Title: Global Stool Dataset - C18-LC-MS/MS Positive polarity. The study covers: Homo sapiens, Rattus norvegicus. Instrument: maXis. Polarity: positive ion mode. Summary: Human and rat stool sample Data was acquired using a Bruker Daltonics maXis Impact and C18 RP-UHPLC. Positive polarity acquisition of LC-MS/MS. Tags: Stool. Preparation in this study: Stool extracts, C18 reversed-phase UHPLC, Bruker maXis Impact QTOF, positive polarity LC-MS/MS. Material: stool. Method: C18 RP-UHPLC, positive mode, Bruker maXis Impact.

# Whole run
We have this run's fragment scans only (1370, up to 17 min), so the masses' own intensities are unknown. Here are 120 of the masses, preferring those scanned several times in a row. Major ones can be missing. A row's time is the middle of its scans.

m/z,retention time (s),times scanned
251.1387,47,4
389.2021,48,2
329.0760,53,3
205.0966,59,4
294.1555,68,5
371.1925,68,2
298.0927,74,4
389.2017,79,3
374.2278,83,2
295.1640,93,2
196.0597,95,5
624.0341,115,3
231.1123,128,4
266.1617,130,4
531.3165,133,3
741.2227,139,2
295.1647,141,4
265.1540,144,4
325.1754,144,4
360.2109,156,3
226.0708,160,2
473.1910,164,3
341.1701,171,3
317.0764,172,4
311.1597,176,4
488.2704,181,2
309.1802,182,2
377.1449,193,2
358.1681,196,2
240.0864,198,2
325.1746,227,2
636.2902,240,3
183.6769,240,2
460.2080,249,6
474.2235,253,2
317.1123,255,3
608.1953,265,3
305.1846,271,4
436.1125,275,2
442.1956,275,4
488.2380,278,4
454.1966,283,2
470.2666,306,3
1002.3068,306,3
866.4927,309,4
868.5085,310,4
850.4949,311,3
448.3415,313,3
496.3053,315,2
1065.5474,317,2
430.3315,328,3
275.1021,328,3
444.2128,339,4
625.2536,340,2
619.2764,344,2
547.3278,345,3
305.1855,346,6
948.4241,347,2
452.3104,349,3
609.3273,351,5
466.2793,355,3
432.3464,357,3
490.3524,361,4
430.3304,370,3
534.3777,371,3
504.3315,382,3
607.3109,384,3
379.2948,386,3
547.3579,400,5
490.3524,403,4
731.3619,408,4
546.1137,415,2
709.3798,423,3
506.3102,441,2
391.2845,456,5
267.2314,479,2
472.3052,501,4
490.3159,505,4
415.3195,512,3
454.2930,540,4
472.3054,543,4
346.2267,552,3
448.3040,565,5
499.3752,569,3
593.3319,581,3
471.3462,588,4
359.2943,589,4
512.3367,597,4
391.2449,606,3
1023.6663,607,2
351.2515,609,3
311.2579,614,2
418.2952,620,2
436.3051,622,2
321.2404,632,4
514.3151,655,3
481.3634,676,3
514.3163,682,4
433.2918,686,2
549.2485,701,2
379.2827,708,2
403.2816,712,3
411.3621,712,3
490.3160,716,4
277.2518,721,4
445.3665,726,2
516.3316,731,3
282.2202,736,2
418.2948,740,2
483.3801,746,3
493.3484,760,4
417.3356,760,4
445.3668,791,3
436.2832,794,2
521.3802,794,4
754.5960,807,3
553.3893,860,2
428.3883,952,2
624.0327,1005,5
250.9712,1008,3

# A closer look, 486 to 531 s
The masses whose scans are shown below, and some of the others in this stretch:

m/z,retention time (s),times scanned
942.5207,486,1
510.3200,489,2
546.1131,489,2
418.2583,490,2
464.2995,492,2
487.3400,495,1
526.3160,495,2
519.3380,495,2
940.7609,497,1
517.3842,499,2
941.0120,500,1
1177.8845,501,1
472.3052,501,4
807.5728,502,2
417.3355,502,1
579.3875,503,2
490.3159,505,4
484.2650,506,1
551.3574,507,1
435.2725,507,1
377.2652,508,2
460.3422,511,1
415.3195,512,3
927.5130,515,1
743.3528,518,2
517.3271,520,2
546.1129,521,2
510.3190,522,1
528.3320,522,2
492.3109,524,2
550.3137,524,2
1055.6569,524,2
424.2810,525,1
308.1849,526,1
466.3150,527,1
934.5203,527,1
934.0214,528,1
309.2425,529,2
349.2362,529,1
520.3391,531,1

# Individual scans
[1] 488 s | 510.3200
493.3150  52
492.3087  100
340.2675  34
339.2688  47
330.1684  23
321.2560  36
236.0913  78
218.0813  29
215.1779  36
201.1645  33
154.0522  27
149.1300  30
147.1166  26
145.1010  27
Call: Tentative composition C31H44NO5+.
Peak formulas, by exact mass: 145.1010 = C11H13+; 147.1166 = C11H15+; 215.1779 = C16H23+; 218.0813 = C12H12NO3+; 236.0913 = C12H14NO4+; 321.2560 = C24H33+ loss of C7H11NO5; 330.1684 = C19H24NO4+ loss of C12H20O; 339.2688 = C24H35O+ loss of C7H9NO4; 492.3087 = C31H42NO4+ loss of H2O; 493.3150 = C31H43NO4+•
Structure candidates for C31H45NO6 [M+H-H2O]+, most likely first: CC(CCC(=O)Nc1ccc(O)c(C(=O)O)c1)C1CCC2C3CCC4CC(O)CCC4(C)C3CC(O)C12C (in silico) (20%); not listed (80%)

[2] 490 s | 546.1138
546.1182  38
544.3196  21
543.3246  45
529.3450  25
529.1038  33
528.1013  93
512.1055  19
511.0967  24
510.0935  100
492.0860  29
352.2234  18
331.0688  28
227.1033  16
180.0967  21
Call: Tentative composition C27H20N3O10+.

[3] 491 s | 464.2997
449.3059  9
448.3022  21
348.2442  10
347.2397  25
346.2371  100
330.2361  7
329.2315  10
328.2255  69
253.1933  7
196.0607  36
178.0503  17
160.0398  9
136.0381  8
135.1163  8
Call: Tentative composition C26H42NO6+.
Peak formulas, by exact mass: 135.1163 = C10H15+; 136.0381 = C7H6NO2+; 196.0607 = C9H10NO4+; 253.1933 = C19H25+; 328.2255 = C21H30NO2+ loss of C5H12O4; 346.2371 = C21H32NO3+ loss of C5H10O3

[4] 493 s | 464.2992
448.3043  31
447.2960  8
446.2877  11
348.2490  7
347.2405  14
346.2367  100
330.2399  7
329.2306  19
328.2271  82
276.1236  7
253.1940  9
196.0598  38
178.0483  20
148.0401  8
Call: Tentative composition C26H42NO6+.
Peak formulas, by exact mass: 178.0483 = C9H8NO3+; 196.0598 = C9H10NO4+; 253.1940 = C19H25+; 276.1236 = C15H18NO4+ loss of C11H24O2; 328.2271 = C21H30NO2+ loss of C5H12O4; 330.2399 = C21H32NO2+ loss of C5H10O4; 346.2367 = C21H32NO3+ loss of C5H10O3; 446.2877 = C26H40NO5+ loss of H2O

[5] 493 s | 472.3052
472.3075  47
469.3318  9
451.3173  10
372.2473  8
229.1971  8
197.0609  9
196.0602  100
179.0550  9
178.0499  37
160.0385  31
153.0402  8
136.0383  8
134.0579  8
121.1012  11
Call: Tentative composition C28H42NO5+.
Peak formulas, by exact mass: 121.1012 = C9H13+; 136.0383 = C7H6NO2+; 160.0385 = C9H6NO2+; 178.0499 = C9H8NO3+; 196.0602 = C9H10NO4+; 472.3075 = C28H42NO5+ precursor

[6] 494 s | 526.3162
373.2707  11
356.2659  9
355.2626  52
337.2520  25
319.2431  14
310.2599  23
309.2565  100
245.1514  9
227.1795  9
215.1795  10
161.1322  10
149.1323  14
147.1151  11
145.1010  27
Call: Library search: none. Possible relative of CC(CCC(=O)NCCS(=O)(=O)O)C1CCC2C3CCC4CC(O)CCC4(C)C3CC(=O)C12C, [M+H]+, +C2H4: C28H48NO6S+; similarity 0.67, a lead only. Formula: undetermined. Small ions: 161.1322 C12H17+, 149.1323 C11H17+, 145.1010 C11H13+.

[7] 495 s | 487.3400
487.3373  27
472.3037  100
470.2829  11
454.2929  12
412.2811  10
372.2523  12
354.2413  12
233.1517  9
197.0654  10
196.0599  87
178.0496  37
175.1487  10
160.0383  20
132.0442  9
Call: Ion formula C30H47O5+; adduct and structure open. A better scan would help confirm this. Some main peaks are unassigned, so the spectrum may be mixed.

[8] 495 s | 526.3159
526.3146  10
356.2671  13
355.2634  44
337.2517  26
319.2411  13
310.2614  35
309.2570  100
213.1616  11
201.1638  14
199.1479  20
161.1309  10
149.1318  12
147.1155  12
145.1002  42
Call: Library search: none. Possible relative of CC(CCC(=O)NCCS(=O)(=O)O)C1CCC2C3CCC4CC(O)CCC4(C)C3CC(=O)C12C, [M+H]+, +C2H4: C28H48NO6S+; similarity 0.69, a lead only. Formula: undetermined. Small ions: 149.1318 C11H17+, 147.1155 C11H15+, 145.1002 C11H13+.

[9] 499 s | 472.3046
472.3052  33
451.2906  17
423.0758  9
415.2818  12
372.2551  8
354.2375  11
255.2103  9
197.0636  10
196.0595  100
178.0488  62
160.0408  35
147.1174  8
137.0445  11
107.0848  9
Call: Tentative composition C28H42NO5+. A better scan would help confirm this.
Peak formulas, by exact mass: 107.0848 = C8H11+; 137.0445 = C4H9O5+; 178.0488 = C9H8NO3+; 196.0595 = C9H10NO4+; 255.2103 = C19H27+; 354.2375 = C20H34O5+•; 415.2818 = C26H39O4+ loss of C2H3NO; 472.3052 = C28H42NO5+ precursor

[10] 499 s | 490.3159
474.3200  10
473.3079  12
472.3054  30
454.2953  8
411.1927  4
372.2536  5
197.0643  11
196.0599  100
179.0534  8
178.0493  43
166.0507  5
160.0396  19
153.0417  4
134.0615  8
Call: Ion C28H44NO6+, likely [M+H]+ of C28H43NO6; structure open. A better scan would help confirm this.
Peak formulas, by exact mass: 160.0396 = C9H6NO2+; 178.0493 = C9H8NO3+; 196.0599 = C9H10NO4+; 372.2536 = C23H34NO3+ loss of C5H10O3; 454.2953 = C28H40NO4+ loss of 2 H2O; 472.3054 = C28H42NO5+ loss of H2O

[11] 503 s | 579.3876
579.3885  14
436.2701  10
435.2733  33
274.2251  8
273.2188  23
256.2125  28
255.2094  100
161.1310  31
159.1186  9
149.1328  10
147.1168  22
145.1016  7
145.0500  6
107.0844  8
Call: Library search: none. Formula: undetermined. Small ions: 149.1328 C11H17+, 147.1168 C11H15+, 107.0844 C8H11+.

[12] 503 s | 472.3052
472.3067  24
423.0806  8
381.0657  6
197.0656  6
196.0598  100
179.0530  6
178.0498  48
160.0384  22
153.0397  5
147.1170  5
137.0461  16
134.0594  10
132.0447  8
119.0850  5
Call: Elutes with scan 10, and together they fit one molecule, C28H43NO6, as [M+H]+ there and [M+H-H2O]+ here. That would make the ion C28H42NO5+.
Peak formulas, by exact mass: 119.0850 = C9H11+; 132.0447 = C8H6NO+; 134.0594 = C8H8NO+; 137.0461 = C7H7NO2+•; 147.1170 = C11H15+; 160.0384 = C9H6NO2+; 178.0498 = C9H8NO3+; 196.0598 = C9H10NO4+; 472.3067 = C28H42NO5+ precursor

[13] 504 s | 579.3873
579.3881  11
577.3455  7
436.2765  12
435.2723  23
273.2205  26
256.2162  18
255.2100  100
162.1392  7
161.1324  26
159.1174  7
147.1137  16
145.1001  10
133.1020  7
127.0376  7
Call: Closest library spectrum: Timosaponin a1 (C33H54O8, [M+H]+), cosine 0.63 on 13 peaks; too weak to name it. Formula: undetermined. Small ions: 161.1324 C12H17+, 145.1001 C11H13+.

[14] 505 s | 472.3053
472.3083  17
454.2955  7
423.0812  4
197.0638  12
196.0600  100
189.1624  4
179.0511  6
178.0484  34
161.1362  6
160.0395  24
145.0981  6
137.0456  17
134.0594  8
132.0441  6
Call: Comes out with scan 10, and the two masses fit one molecule, C28H43NO6, as [M+H]+ there and [M+H-H2O]+ here. So this ion is probably C28H42NO5+.
Peak formulas, by exact mass: 132.0441 = C8H6NO+; 134.0594 = C8H8NO+; 160.0395 = C9H6NO2+; 178.0484 = C9H8NO3+; 189.1624 = C14H21+; 196.0600 = C9H10NO4+; 454.2955 = C28H40NO4+ loss of H2O; 472.3083 = C28H42NO5+ precursor

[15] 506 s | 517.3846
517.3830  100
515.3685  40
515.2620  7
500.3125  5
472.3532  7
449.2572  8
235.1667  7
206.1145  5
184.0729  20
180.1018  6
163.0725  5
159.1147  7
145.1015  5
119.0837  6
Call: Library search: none. Formula: undetermined. Small ions: 145.1015 C11H13+.

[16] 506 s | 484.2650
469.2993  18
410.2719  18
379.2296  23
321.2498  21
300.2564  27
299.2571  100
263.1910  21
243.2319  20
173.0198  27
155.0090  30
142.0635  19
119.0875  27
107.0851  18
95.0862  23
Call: Tentative composition C21H43NO9P+. A better scan would help confirm this.

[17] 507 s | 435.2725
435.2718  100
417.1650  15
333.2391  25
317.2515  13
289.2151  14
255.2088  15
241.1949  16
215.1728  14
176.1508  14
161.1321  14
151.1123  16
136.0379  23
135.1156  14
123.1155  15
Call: Tentative composition C25H39O6+.

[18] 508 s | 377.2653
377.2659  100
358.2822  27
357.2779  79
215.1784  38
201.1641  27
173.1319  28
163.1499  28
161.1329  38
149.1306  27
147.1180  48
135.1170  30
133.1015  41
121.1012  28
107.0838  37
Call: Tentative composition C23H37O4+.

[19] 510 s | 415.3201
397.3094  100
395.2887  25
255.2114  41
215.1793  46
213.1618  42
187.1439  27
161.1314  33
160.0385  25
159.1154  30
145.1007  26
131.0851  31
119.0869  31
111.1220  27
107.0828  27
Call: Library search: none. Formula: undetermined. Neutral losses: H2O to 397.3094. Small ions: 161.1314 C12H17+, 145.1007 C11H13+, 131.0851 C10H11+.

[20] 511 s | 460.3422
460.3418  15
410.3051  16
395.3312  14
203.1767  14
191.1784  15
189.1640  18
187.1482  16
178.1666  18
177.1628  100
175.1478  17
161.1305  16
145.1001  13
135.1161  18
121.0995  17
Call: Tentative composition C28H46NO4+.
Peak formulas, by exact mass: 135.1161 = C10H15+; 145.1001 = C11H13+; 175.1478 = C13H19+; 177.1628 = C13H21+; 187.1482 = C14H19+; 189.1640 = C14H21+; 191.1784 = C14H23+; 410.3051 = C27H40NO2+; 460.3418 = C28H46NO4+ precursor

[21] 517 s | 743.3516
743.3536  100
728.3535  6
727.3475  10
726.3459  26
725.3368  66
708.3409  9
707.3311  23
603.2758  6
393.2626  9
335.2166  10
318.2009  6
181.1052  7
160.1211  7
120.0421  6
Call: Tentative composition C42H51N2O10+.
Peak formulas, by exact mass: 335.2166 = C15H31N2O6+; 393.2626 = C23H37O5+; 707.3311 = C42H47N2O8+ loss of 2 H2O; 708.3409 = C42H48N2O8+•; 726.3459 = C42H50N2O9+•; 743.3536 = C42H51N2O10+ precursor

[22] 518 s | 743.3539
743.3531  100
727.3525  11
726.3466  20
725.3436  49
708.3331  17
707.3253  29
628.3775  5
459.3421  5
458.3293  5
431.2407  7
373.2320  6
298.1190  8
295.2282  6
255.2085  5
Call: Tentative composition C42H51N2O10+.
Peak formulas, by exact mass: 255.2085 = C19H27+; 295.2282 = C21H29N+•; 298.1190 = C18H18O4+•; 373.2320 = C18H33N2O6+; 431.2407 = C25H35O6+; 725.3436 = C42H49N2O9+ loss of H2O; 743.3531 = C42H51N2O10+ precursor

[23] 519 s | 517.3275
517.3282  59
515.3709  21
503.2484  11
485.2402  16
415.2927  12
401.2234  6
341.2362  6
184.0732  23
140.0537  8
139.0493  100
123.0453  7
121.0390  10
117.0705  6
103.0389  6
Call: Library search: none. Formula: undetermined. Small ions: 139.0493 C6H7N2O2+, 103.0389 C4H7O3+.

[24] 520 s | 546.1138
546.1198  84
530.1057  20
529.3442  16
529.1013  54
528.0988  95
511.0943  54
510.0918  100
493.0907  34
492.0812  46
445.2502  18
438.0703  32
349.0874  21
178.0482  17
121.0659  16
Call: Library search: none. Formula: undetermined. Neutral losses: 2 H2O to 510.0918, 3 H2O to 492.0812.

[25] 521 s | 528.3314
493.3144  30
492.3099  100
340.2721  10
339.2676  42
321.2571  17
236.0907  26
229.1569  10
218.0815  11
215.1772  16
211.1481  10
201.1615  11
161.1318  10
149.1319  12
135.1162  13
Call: Ion formula C31H46NO6+; adduct and structure open.
Peak formulas, by exact mass: 135.1162 = C10H15+; 149.1319 = C11H17+; 161.1318 = C12H17+; 211.1481 = C16H19+; 218.0815 = C12H12NO3+; 229.1569 = C16H21O+; 236.0907 = C12H14NO4+; 321.2571 = C24H33+; 339.2676 = C24H35O+ loss of C7H11NO5; 492.3099 = C31H42NO4+ loss of 2 H2O

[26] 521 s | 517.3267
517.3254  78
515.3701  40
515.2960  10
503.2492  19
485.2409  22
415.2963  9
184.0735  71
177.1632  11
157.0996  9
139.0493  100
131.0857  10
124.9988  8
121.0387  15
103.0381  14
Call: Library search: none. Formula: undetermined. Small ions: 139.0493 C6H7N2O2+, 131.0857 C10H11+, 103.0381 C4H7O3+.

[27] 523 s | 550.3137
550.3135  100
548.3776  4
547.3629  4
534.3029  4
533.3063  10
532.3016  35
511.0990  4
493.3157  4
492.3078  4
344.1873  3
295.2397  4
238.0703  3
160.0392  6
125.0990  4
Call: Ion C31H45NNaO6+, likely [M+Na]+ of C31H45NO6; structure open. Likely class: Steroids and steroid derivatives. A better scan would help confirm this.
Peak formulas, by exact mass: 160.0392 = C9H6NO2+; 238.0703 = C11H12NO5+; 532.3016 = C31H43NNaO5+ loss of H2O; 550.3135 = C31H45NNaO6+ precursor
Structure candidates for C31H45NO6 [M+Na]+, most likely first: CC(CCC(=O)Nc1ccc(O)c(C(=O)O)c1)C1CCC2C3CCC4CC(O)CCC4(C)C3CC(O)C12C (in silico) (13%); CC(CCC(=O)Nc1ccc(O)c(C(=O)O)c1)C1CCC2C3C(O)CC4CC(O)CCC4(C)C3CCC12C (4%); not listed (83%)

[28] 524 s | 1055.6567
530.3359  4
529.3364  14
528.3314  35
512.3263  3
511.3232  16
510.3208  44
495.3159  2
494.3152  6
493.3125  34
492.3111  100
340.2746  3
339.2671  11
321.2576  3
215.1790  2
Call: Comes out with scan 27, and together they fit one molecule, C31H45NO6, as [M+Na]+ there and [2M+H]+ here. The ion is then C62H91N2O12+.
Peak formulas, by exact mass: 339.2671 = C24H35O+; 492.3111 = C31H42NO4+; 510.3208 = C31H44NO5+

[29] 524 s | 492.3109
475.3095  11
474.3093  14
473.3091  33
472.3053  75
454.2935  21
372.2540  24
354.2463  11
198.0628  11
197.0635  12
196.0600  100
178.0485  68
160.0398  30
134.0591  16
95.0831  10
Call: Elutes with scan 27, and the two masses fit one molecule, C31H45NO6, as [M+Na]+ there and [M+H-2H2O]+ here. Going by this scan only: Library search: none. Formula: undetermined. Neutral losses: HF to 472.3053.

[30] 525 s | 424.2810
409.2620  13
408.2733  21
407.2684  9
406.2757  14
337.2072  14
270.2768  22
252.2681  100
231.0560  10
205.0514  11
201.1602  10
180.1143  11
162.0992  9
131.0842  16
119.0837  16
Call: A weak lead: LPE O-15:1, C20H42NO6P, [M+H]+. A better scan would help confirm this.
Peak formulas, by exact mass: 131.0842 = C10H11+; 252.2681 = C17H34N+ loss of C3H9O6P; 270.2768 = C17H36NO+ loss of C3H7O5P

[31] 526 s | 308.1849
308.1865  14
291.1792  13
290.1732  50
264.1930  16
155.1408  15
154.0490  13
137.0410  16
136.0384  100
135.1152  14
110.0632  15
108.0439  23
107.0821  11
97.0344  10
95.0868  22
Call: Ion C17H26NO4+, likely [M+H]+ of C17H25NO4; structure open.
Peak formulas, by exact mass: 108.0439 = C6H6NO+; 136.0384 = C7H6NO2+ loss of C10H20O2; 154.0490 = C7H8NO3+ loss of C10H18O; 290.1732 = C17H24NO3+ loss of H2O; 308.1865 = C17H26NO4+ precursor
Structure candidates for C17H25NO4 [M+H]+, most likely first: 5-(decanoylamino)-2-hydroxybenzoic acid, CCCCCCCCCC(=O)Nc1ccc(O)c(C(=O)O)c1 (13%); 4-(decanoylamino)-2-hydroxybenzoic acid, CCCCCCCCCC(=O)Nc1ccc(C(=O)O)c(O)c1 (4%); not listed (83%)

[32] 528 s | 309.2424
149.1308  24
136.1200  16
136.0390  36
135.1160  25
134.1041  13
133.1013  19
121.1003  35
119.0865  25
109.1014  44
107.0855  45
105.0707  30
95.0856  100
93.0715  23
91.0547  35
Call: Ion formula C19H33O3+; adduct and structure open. A better scan would help confirm this.
Peak formulas, by exact mass: 91.0547 = C7H7+; 95.0856 = C7H11+; 107.0855 = C8H11+; 109.1014 = C8H13+; 121.1003 = C9H13+ loss of C10H20O3; 133.1013 = C10H13+ loss of C9H20O3; 135.1160 = C10H15+ loss of C9H18O3

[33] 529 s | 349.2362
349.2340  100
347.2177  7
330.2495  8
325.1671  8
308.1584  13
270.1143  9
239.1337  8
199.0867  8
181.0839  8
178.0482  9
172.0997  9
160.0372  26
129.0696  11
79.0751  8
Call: Tentative composition C21H33O4+.

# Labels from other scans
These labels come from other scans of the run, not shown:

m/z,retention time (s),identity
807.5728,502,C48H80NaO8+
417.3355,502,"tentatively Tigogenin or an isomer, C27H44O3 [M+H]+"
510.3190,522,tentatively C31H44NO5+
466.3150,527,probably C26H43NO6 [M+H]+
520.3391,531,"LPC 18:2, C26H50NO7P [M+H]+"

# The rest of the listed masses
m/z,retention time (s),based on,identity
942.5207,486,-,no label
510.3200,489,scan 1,tentatively C31H44NO5+
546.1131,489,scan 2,tentatively C27H20N3O10+
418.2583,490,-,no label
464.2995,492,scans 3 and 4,tentatively C26H42NO6+
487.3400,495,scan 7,probably C30H47O5+ (the spectrum may be mixed)
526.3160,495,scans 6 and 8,no label
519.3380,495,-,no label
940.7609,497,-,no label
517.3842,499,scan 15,no label
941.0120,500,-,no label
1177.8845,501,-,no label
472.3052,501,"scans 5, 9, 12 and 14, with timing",probably [M+H-H2O]+ of the molecule that gives 490.3159 (C28H43NO6)
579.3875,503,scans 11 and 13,no label
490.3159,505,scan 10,probably C28H43NO6 [M+H]+
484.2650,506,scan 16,tentatively C21H43NO9P+
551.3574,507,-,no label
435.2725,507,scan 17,tentatively C25H39O6+
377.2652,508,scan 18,tentatively C23H37O4+
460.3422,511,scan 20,tentatively C28H46NO4+
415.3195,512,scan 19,no label
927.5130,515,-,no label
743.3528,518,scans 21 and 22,tentatively C42H51N2O10+
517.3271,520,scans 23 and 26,no label
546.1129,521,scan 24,no label
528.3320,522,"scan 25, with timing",probably [M+H]+ of the molecule that gives 550.3137 (C31H45NO6)
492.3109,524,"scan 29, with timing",probably [M+H-2H2O]+ of the molecule that gives 550.3137 (C31H45NO6)
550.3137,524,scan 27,probably C31H45NO6 [M+Na]+
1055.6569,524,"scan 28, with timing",probably [2M+H]+ of the molecule that gives 550.3137 (C31H45NO6)
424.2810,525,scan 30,"tentatively LPE O-15:1, C20H42NO6P [M+H]+"
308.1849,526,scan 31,probably C17H25NO4 [M+H]+
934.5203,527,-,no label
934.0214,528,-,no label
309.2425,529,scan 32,probably C19H33O3+
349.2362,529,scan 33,tentatively C21H33O4+

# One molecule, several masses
- At 505 s, 2 masses probably come from one molecule, C28H43NO6: 490.3159 [M+H]+ and 472.3052 [M+H-H2O]+.
- At 524 s, 4 masses probably come from one molecule, C31H45NO6: 550.3137 [M+Na]+, 528.3320 [M+H]+, 492.3109 [M+H-2H2O]+ and 1055.6569 [2M+H]+.